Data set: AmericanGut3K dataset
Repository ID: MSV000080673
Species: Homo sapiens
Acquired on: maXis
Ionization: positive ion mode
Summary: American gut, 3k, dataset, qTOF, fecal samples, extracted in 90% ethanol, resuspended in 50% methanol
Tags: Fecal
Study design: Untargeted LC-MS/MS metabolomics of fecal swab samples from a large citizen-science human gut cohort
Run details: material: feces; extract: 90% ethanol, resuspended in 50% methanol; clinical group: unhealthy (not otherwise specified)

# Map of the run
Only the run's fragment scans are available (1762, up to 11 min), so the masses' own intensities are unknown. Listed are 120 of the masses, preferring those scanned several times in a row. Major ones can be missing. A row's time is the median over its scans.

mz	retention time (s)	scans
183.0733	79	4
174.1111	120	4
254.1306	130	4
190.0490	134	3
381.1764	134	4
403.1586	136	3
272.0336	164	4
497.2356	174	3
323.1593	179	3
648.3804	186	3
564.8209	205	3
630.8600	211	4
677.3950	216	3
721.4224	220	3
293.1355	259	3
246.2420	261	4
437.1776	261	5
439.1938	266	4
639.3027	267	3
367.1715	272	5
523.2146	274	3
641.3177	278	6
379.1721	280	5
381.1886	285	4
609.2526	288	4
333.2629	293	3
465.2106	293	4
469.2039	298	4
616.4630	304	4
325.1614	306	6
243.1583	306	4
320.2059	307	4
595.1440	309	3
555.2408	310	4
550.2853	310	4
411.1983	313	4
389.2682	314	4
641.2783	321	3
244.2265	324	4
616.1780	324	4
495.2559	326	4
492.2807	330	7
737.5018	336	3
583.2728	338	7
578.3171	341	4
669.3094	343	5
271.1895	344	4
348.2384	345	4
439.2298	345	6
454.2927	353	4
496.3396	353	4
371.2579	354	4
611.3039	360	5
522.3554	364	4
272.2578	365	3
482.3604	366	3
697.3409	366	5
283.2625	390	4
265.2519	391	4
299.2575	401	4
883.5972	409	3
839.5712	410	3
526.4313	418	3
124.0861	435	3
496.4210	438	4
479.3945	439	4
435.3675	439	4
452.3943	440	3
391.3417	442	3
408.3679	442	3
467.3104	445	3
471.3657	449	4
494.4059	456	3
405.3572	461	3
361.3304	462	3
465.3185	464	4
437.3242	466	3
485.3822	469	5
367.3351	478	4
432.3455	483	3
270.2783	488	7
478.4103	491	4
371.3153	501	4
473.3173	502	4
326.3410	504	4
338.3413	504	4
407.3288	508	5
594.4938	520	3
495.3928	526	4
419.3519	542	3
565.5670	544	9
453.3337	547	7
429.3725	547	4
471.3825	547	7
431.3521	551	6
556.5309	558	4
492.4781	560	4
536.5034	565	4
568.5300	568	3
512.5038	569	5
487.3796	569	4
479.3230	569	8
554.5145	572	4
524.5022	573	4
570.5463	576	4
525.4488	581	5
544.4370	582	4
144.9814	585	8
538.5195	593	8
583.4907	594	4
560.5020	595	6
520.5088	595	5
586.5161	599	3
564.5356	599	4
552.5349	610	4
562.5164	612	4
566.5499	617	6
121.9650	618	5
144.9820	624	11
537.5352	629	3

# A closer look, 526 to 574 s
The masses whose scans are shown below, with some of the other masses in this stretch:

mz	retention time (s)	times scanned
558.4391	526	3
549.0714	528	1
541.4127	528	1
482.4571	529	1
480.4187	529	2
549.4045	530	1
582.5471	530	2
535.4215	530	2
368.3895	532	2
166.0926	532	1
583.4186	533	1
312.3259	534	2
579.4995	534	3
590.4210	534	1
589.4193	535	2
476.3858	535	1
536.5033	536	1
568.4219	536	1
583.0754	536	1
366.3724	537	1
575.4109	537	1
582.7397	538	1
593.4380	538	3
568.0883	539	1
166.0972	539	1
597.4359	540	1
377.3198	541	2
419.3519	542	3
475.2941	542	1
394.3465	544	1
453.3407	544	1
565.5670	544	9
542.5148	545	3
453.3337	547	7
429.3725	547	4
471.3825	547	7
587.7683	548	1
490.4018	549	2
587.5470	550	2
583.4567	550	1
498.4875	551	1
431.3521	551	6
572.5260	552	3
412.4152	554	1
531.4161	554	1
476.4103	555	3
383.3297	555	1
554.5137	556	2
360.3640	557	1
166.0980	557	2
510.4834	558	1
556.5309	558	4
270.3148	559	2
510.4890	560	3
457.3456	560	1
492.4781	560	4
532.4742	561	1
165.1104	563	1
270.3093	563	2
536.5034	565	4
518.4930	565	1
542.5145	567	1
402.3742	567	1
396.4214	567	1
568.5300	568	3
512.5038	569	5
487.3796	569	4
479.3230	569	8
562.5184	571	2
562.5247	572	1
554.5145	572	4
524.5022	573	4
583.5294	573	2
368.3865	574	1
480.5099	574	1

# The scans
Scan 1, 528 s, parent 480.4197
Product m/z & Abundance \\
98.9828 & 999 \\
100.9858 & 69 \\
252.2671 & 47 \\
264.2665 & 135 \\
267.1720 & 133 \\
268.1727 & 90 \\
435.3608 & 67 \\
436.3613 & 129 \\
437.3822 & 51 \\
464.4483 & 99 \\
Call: Likely formula C26H55O4P ([M+NH4]+, ion C26H59NO4P+). Likely class: Organic phosphoric acids and derivatives.
Fragment ions: 98.9828 = H4O4P+; 252.2671 = C17H34N+; 267.1720 = C12H28O4P+

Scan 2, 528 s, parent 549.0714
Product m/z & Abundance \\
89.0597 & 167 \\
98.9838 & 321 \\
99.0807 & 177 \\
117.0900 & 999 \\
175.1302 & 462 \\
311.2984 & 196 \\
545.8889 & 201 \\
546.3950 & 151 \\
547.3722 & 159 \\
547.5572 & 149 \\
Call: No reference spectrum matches. No formula scored well. Small ions: 99.0807 C6H11O+, 89.0597 C4H9O2+.

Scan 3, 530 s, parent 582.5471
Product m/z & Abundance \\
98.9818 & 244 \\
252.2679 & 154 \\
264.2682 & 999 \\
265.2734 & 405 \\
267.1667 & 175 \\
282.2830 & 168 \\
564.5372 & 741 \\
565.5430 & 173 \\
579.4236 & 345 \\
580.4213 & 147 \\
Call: Likely formula C36H71NO4 ([M+H]+, ion C36H72NO4+).

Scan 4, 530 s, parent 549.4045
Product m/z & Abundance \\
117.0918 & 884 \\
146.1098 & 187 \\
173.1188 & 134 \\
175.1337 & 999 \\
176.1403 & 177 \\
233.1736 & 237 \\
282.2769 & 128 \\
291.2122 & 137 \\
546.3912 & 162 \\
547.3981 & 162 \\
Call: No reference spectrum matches. No formula scored well.

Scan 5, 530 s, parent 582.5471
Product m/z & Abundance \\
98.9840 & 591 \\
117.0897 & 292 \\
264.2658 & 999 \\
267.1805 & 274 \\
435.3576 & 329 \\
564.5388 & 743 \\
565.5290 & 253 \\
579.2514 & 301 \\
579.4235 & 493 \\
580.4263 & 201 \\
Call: Likely the lipid Cer 36:1;O3 (C36H71NO4, [M+H]+).

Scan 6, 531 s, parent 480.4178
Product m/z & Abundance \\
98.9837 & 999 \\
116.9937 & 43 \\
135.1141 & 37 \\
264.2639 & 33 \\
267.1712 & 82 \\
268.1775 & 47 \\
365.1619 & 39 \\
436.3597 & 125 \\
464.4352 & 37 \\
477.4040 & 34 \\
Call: Likely formula C26H55O4P ([M+NH4]+, ion C26H59NO4P+). Likely class: Organic phosphoric acids and derivatives.
Fragment ions: 98.9837 = H4O4P+; 267.1712 = C12H28O4P+

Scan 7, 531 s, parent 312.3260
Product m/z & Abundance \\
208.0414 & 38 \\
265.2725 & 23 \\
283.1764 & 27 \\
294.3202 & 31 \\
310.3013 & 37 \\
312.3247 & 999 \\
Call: Ion formula probably C20H42NO+. A better scan would help confirm this.

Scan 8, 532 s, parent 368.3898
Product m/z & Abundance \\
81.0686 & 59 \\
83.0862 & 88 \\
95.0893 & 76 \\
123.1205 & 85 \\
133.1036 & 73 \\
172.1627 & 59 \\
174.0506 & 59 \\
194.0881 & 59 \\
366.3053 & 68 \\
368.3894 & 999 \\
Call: Ion formula probably C24H50NO+. A better scan would help confirm this.

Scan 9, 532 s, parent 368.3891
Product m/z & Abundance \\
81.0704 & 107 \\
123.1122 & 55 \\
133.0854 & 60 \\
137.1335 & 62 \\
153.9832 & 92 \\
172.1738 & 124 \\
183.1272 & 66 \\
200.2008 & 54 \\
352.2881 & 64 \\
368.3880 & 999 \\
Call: Ion formula probably C24H50NO+.

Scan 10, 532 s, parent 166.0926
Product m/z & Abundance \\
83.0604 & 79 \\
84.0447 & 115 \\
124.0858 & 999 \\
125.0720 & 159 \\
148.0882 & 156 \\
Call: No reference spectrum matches. No formula scored well.

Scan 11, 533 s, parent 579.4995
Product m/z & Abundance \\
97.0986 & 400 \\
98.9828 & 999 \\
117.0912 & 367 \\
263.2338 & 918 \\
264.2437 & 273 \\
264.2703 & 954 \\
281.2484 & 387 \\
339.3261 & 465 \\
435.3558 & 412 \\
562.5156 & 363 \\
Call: Ion formula probably C36H67O5+. Some main peaks are unassigned, so the spectrum may be mixed.

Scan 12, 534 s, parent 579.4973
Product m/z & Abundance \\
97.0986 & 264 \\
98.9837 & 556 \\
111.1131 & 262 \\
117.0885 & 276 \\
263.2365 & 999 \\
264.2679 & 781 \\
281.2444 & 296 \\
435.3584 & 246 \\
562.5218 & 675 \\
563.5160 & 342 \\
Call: Ion formula probably C36H67O5+. Some main peaks are unassigned, so the spectrum may be mixed.

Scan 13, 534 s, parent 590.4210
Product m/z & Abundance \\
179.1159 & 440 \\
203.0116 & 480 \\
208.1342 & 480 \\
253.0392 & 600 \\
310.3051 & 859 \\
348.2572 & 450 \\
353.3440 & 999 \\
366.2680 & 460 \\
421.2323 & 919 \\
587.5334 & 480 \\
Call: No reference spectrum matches. No formula scored well.

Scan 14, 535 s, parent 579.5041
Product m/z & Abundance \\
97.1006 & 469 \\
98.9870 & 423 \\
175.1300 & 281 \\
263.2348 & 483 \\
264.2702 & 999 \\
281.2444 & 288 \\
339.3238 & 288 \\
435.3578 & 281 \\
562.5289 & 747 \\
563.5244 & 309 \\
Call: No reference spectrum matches. No formula scored well. Small ions: 97.1006 C7H13+.

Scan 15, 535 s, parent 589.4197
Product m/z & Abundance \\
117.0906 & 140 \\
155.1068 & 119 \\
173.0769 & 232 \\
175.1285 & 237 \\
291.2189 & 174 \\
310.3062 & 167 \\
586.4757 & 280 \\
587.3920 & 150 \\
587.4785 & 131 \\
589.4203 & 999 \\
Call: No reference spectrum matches. No formula scored well. Small ions: 155.1068 C9H15O2+.

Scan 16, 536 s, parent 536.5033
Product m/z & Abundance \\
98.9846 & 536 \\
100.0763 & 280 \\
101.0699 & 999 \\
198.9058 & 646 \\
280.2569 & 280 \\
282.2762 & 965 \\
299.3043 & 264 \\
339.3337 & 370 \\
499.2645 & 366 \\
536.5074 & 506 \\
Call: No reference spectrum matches. No formula scored well. Small ions: 101.0699 C4H9N2O+.

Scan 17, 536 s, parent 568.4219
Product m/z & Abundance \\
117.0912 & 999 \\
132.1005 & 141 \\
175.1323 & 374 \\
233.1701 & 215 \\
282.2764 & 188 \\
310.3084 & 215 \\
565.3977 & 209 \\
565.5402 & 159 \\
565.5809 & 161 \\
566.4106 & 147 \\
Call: Ion formula probably C32H58NO7+. A better scan would help confirm this.
Fragment ions: 117.0912 = C6H13O2+; 132.1005 = C6H14NO2+; 175.1323 = C9H19O3+; 282.2764 = C18H36NO+; 310.3084 = C20H40NO+

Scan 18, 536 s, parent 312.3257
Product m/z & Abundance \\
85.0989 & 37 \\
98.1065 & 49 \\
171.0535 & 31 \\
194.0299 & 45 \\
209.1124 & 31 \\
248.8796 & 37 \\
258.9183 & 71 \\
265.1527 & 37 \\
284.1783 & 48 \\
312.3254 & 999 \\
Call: Ion formula probably C20H42NO+. A better scan would help confirm this.

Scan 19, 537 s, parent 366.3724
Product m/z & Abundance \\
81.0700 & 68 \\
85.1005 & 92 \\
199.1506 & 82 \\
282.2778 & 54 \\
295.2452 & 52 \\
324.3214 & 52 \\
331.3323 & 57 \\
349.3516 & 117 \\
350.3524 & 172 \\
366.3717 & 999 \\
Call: Tentatively the lipid FA 24:1 amide (C24H47NO, [M+H]+).

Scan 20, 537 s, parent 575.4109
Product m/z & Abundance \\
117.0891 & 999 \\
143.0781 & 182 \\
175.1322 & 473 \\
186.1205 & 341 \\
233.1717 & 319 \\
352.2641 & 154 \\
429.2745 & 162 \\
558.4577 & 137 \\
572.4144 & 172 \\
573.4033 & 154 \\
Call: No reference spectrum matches. No formula scored well.

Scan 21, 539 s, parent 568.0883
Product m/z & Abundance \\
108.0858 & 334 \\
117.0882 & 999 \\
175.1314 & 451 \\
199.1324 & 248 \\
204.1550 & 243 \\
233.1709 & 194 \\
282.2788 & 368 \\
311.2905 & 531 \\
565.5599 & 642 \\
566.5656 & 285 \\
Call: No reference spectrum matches. No formula scored well.

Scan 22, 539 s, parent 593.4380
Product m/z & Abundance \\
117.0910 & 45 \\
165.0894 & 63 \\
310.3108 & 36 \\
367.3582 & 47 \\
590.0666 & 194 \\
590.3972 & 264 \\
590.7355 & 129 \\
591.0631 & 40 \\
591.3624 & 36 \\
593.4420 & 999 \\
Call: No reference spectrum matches. No formula scored well. Small ions: 117.0910 C6H13O2+.

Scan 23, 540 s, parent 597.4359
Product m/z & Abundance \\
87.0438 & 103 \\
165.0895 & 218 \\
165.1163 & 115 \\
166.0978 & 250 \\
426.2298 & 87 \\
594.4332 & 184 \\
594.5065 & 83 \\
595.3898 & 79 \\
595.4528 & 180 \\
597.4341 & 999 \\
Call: Ion formula probably C34H61O8+.

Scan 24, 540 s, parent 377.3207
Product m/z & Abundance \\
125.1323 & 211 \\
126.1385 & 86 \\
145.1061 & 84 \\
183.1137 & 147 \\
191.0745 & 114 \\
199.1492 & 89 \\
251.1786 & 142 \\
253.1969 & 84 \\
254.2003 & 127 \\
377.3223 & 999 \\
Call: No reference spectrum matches. No formula scored well. Small ions: 125.1323 C9H17+.

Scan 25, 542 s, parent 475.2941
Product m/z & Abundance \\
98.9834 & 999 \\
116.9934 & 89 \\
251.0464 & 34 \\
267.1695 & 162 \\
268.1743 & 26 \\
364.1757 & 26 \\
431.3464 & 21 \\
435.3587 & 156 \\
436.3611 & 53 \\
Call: Ion formula probably C28H44O4P+. A better scan would help confirm this.
Fragment ions: 98.9834 = H4O4P+; 267.1695 = C12H28O4P+
Ranked candidates for C28H43O4P [M+H]+: CC(C)(C)CC(C)(C)c1ccc(OP(=O)(O)Oc2ccc(C(C)(C)CC(C)(C)C)cc2)cc1 0.12; bis(2,4-ditert-butylphenyl) hydrogen phosphate, CC(C)(C)c1ccc(OP(=O)(O)Oc2ccc(C(C)(C)C)cc2C(C)(C)C)c(C(C)(C)C)c1 0.04; none of these 0.84

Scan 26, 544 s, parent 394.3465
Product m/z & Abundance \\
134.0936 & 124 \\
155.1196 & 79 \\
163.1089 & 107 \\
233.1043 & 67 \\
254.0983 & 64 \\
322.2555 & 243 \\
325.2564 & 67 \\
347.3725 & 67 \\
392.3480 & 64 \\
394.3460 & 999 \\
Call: Ion formula probably C28H44N+.

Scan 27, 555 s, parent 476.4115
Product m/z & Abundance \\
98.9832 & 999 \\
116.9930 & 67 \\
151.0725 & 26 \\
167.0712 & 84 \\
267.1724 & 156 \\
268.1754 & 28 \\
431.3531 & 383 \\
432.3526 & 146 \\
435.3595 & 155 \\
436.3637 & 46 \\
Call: Ion formula probably C30H54NO3+. A better scan would help confirm this. Some main peaks are unassigned, so the spectrum may be mixed.

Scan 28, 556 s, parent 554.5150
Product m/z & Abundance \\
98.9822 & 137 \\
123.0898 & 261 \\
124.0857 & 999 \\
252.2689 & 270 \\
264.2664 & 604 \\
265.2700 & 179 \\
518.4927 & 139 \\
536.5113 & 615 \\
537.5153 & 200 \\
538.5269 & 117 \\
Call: Composition C34H68NO4+; not identified further.

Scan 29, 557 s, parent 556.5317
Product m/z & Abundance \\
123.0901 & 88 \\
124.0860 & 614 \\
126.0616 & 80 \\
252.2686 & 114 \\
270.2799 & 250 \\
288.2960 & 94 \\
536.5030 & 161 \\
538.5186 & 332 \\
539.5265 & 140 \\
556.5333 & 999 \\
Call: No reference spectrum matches. No formula scored well. Mass differences fit H2O to 538.5186. Small ions: 124.0860 C6H10N3+.

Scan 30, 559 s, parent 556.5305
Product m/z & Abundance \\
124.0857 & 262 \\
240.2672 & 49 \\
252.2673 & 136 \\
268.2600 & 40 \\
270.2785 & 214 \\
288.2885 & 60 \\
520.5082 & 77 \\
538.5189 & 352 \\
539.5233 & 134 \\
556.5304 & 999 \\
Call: Likely formula C34H69NO4 ([M+H]+, ion C34H70NO4+). Likely class: Sphingolipids.
Fragment ions: 240.2672 = C16H34N+; 252.2673 = C17H34N+; 270.2785 = C17H36NO+; 288.2885 = C17H38NO2+; 520.5082 = C34H66NO2+ loss of 2 H2O; 538.5189 = C34H68NO3+ loss of H2O; 556.5304 = precursor

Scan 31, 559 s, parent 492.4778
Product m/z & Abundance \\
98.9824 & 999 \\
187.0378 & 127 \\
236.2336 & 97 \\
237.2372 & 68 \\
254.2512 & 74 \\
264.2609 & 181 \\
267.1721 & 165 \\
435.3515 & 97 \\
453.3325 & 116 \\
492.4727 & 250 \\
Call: Composition C32H62NO2+; not identified further. A better scan would help confirm this. Some main peaks are unassigned, so the spectrum may be mixed.

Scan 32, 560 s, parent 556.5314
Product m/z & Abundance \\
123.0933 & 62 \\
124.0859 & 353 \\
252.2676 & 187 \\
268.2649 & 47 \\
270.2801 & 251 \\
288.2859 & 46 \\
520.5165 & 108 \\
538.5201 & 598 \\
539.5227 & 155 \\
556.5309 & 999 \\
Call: Composition C34H70NO4+; not identified further. A better scan would help confirm this.

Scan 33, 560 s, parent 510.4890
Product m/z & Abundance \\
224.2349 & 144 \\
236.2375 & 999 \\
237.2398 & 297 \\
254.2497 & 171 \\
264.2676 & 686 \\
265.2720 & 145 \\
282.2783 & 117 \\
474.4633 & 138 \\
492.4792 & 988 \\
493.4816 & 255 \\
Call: Cer 32:1;O2, C32H63NO3, [M+H]+; ceramide by its class-specific fragments.
Fragment ions: 224.2349 = C15H30N+; 236.2375 = C16H30N+; 264.2676 = C18H34N+; 282.2783 = C18H36NO+; 474.4633 = C32H60NO+ loss of 2 H2O

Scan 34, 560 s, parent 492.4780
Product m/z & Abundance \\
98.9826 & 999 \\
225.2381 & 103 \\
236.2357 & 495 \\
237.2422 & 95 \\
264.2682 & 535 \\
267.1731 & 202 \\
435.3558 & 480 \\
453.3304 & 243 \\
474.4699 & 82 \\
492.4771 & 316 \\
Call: Appears at about the same time as scan 33, and together they fit one molecule, C32H63NO3, as [M+H]+ there and [M+H-H2O]+ here. That would make the ion C32H62NO2+.

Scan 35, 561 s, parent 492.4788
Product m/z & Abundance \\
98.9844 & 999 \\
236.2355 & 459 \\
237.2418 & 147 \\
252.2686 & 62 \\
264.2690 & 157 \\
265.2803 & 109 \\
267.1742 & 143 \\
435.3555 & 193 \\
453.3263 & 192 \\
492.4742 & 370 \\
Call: Elutes with scan 33, and the two masses fit one molecule, C32H63NO3, as [M+H]+ there and [M+H-H2O]+ here. So this ion is probably C32H62NO2+.

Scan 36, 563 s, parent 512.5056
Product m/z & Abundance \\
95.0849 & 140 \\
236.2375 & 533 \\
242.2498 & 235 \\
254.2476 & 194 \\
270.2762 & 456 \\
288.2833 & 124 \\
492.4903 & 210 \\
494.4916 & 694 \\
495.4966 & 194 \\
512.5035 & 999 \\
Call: Likely formula C32H65NO3 ([M+H]+, ion C32H66NO3+). Likely class: Sphingolipids.
Fragment ions: 95.0849 = C7H11+; 236.2375 = C16H30N+; 254.2476 = C16H32NO+; 270.2762 = C17H36NO+; 494.4916 = C32H64NO2+ loss of H2O; 512.5035 = precursor

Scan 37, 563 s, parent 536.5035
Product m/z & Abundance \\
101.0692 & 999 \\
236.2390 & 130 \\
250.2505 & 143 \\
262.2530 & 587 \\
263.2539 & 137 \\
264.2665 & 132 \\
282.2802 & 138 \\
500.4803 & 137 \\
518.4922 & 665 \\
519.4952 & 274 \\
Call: Composition C34H66NO3+; not identified further. Likely class: Sphingolipids.
Fragment ions: 250.2505 = C17H32N+; 262.2530 = C18H32N+; 264.2665 = C18H34N+; 500.4803 = C34H62NO+ loss of 2 H2O; 518.4922 = C34H64NO2+ loss of H2O

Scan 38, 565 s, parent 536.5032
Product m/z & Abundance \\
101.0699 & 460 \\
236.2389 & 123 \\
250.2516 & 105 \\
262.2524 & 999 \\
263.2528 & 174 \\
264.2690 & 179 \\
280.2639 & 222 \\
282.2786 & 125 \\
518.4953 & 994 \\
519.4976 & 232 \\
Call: Composition C34H66NO3+; not identified further. A better scan would help confirm this.

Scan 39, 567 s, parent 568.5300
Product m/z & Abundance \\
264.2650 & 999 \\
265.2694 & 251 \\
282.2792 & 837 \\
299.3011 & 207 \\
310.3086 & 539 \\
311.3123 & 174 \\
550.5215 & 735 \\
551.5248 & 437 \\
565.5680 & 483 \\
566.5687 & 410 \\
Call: Composition C35H70NO4+; not identified further.

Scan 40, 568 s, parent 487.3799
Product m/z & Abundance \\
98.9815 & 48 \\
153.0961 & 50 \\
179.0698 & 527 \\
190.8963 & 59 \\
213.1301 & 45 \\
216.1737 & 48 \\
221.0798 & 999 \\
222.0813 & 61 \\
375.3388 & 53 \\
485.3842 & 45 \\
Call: Ion formula probably C31H51O4+. A better scan would help confirm this.
Fragment ions: 179.0698 = C10H11O3+; 221.0798 = C12H13O4+

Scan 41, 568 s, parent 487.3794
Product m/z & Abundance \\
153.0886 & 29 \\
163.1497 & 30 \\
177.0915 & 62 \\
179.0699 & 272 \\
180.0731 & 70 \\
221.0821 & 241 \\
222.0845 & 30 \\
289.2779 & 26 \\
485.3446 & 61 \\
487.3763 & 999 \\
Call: Ion formula probably C31H51O4+. A better scan would help confirm this.

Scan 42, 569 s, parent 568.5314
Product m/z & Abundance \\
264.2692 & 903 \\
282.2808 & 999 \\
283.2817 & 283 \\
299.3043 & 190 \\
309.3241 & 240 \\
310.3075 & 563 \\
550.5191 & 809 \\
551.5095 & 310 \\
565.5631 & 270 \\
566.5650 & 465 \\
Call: Composition C35H70NO4+; not identified further.

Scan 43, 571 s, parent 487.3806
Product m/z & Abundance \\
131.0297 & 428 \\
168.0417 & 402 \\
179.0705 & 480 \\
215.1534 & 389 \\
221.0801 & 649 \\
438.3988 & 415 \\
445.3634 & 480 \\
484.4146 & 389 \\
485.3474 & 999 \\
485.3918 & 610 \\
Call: Ion formula probably C31H51O4+. A better scan would help confirm this.

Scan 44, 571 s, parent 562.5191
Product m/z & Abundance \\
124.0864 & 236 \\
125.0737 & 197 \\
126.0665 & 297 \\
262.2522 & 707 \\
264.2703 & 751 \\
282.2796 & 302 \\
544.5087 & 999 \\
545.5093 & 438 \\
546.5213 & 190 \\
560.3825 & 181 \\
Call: Composition C36H68NO3+; not identified further. A better scan would help confirm this.

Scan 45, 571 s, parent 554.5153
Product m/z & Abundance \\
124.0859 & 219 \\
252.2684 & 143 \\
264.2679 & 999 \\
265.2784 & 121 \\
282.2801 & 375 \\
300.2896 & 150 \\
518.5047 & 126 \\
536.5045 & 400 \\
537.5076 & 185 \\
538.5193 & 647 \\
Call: Likely formula C34H67NO4 ([M+H]+, ion C34H68NO4+).

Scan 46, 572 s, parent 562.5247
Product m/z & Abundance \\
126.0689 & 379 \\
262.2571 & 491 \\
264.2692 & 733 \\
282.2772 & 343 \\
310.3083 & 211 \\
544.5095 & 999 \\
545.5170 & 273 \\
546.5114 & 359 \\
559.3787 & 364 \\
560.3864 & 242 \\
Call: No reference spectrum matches. No formula scored well. Mass differences fit H2O to 544.5095.

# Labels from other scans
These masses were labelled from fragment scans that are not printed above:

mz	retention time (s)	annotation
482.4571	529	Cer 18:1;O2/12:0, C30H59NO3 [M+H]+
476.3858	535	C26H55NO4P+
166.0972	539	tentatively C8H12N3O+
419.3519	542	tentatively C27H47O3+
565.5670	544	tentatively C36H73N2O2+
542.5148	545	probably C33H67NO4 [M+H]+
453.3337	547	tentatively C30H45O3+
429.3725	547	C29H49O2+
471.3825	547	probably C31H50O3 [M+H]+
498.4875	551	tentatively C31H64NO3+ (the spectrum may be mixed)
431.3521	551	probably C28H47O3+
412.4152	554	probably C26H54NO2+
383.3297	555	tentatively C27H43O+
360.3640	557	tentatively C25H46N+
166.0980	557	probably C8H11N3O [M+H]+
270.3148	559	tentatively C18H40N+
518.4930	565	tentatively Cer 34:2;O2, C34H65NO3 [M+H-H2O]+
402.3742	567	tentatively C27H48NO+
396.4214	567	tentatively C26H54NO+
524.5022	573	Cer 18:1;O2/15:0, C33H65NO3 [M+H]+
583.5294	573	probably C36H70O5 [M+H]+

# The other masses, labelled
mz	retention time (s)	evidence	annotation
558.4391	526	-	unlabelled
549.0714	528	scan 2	unlabelled
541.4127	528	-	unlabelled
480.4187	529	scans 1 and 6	probably C26H55O4P [M+NH4]+
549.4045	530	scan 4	unlabelled
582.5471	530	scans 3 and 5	likely Cer 36:1;O3, C36H71NO4 [M+H]+
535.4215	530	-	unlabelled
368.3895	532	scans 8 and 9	tentatively C24H50NO+
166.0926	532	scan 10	unlabelled
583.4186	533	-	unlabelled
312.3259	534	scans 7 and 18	tentatively C20H42NO+
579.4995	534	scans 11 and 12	tentatively C36H67O5+ (the spectrum may be mixed)
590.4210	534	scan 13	unlabelled
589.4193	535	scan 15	unlabelled
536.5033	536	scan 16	unlabelled
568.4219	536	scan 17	tentatively C32H58NO7+
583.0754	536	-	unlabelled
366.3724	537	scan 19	tentatively FA 24:1 amide, C24H47NO [M+H]+, usually a lab contaminant
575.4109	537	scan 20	unlabelled
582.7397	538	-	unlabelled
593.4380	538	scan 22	unlabelled
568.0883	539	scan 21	unlabelled
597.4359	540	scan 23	tentatively C34H61O8+
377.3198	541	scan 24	unlabelled
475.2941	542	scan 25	tentatively C28H44O4P+
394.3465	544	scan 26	tentatively C28H44N+
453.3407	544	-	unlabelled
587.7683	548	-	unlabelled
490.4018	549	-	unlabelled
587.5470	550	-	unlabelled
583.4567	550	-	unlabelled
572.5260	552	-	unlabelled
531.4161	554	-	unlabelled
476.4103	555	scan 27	tentatively C30H54NO3+ (the spectrum may be mixed)
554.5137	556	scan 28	probably C34H68NO4+
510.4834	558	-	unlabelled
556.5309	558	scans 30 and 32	probably C34H69NO4 [M+H]+
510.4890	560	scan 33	Cer 32:1;O2, C32H63NO3 [M+H]+
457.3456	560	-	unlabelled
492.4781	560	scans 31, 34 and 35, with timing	probably [M+H-H2O]+ of the molecule that gives 510.4890 (Cer 32:1;O2)
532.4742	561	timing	probably [M+Na]+ of the molecule that gives 510.4890 (Cer 32:1;O2)
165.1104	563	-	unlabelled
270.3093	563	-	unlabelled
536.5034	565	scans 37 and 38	C34H66NO3+
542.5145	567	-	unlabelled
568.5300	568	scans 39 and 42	probably C35H70NO4+
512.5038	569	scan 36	probably C32H65NO3 [M+H]+
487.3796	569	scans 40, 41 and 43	tentatively C31H51O4+
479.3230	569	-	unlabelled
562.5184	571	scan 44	probably C36H68NO3+
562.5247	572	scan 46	unlabelled
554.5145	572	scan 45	probably C34H67NO4 [M+H]+
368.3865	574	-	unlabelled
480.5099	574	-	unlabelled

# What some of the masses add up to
- At 560 s, 3 masses probably come from one molecule, Cer 32:1;O2 (C32H63NO3): 510.4890 [M+H]+, 532.4742 [M+Na]+ and 492.4781 [M+H-H2O]+.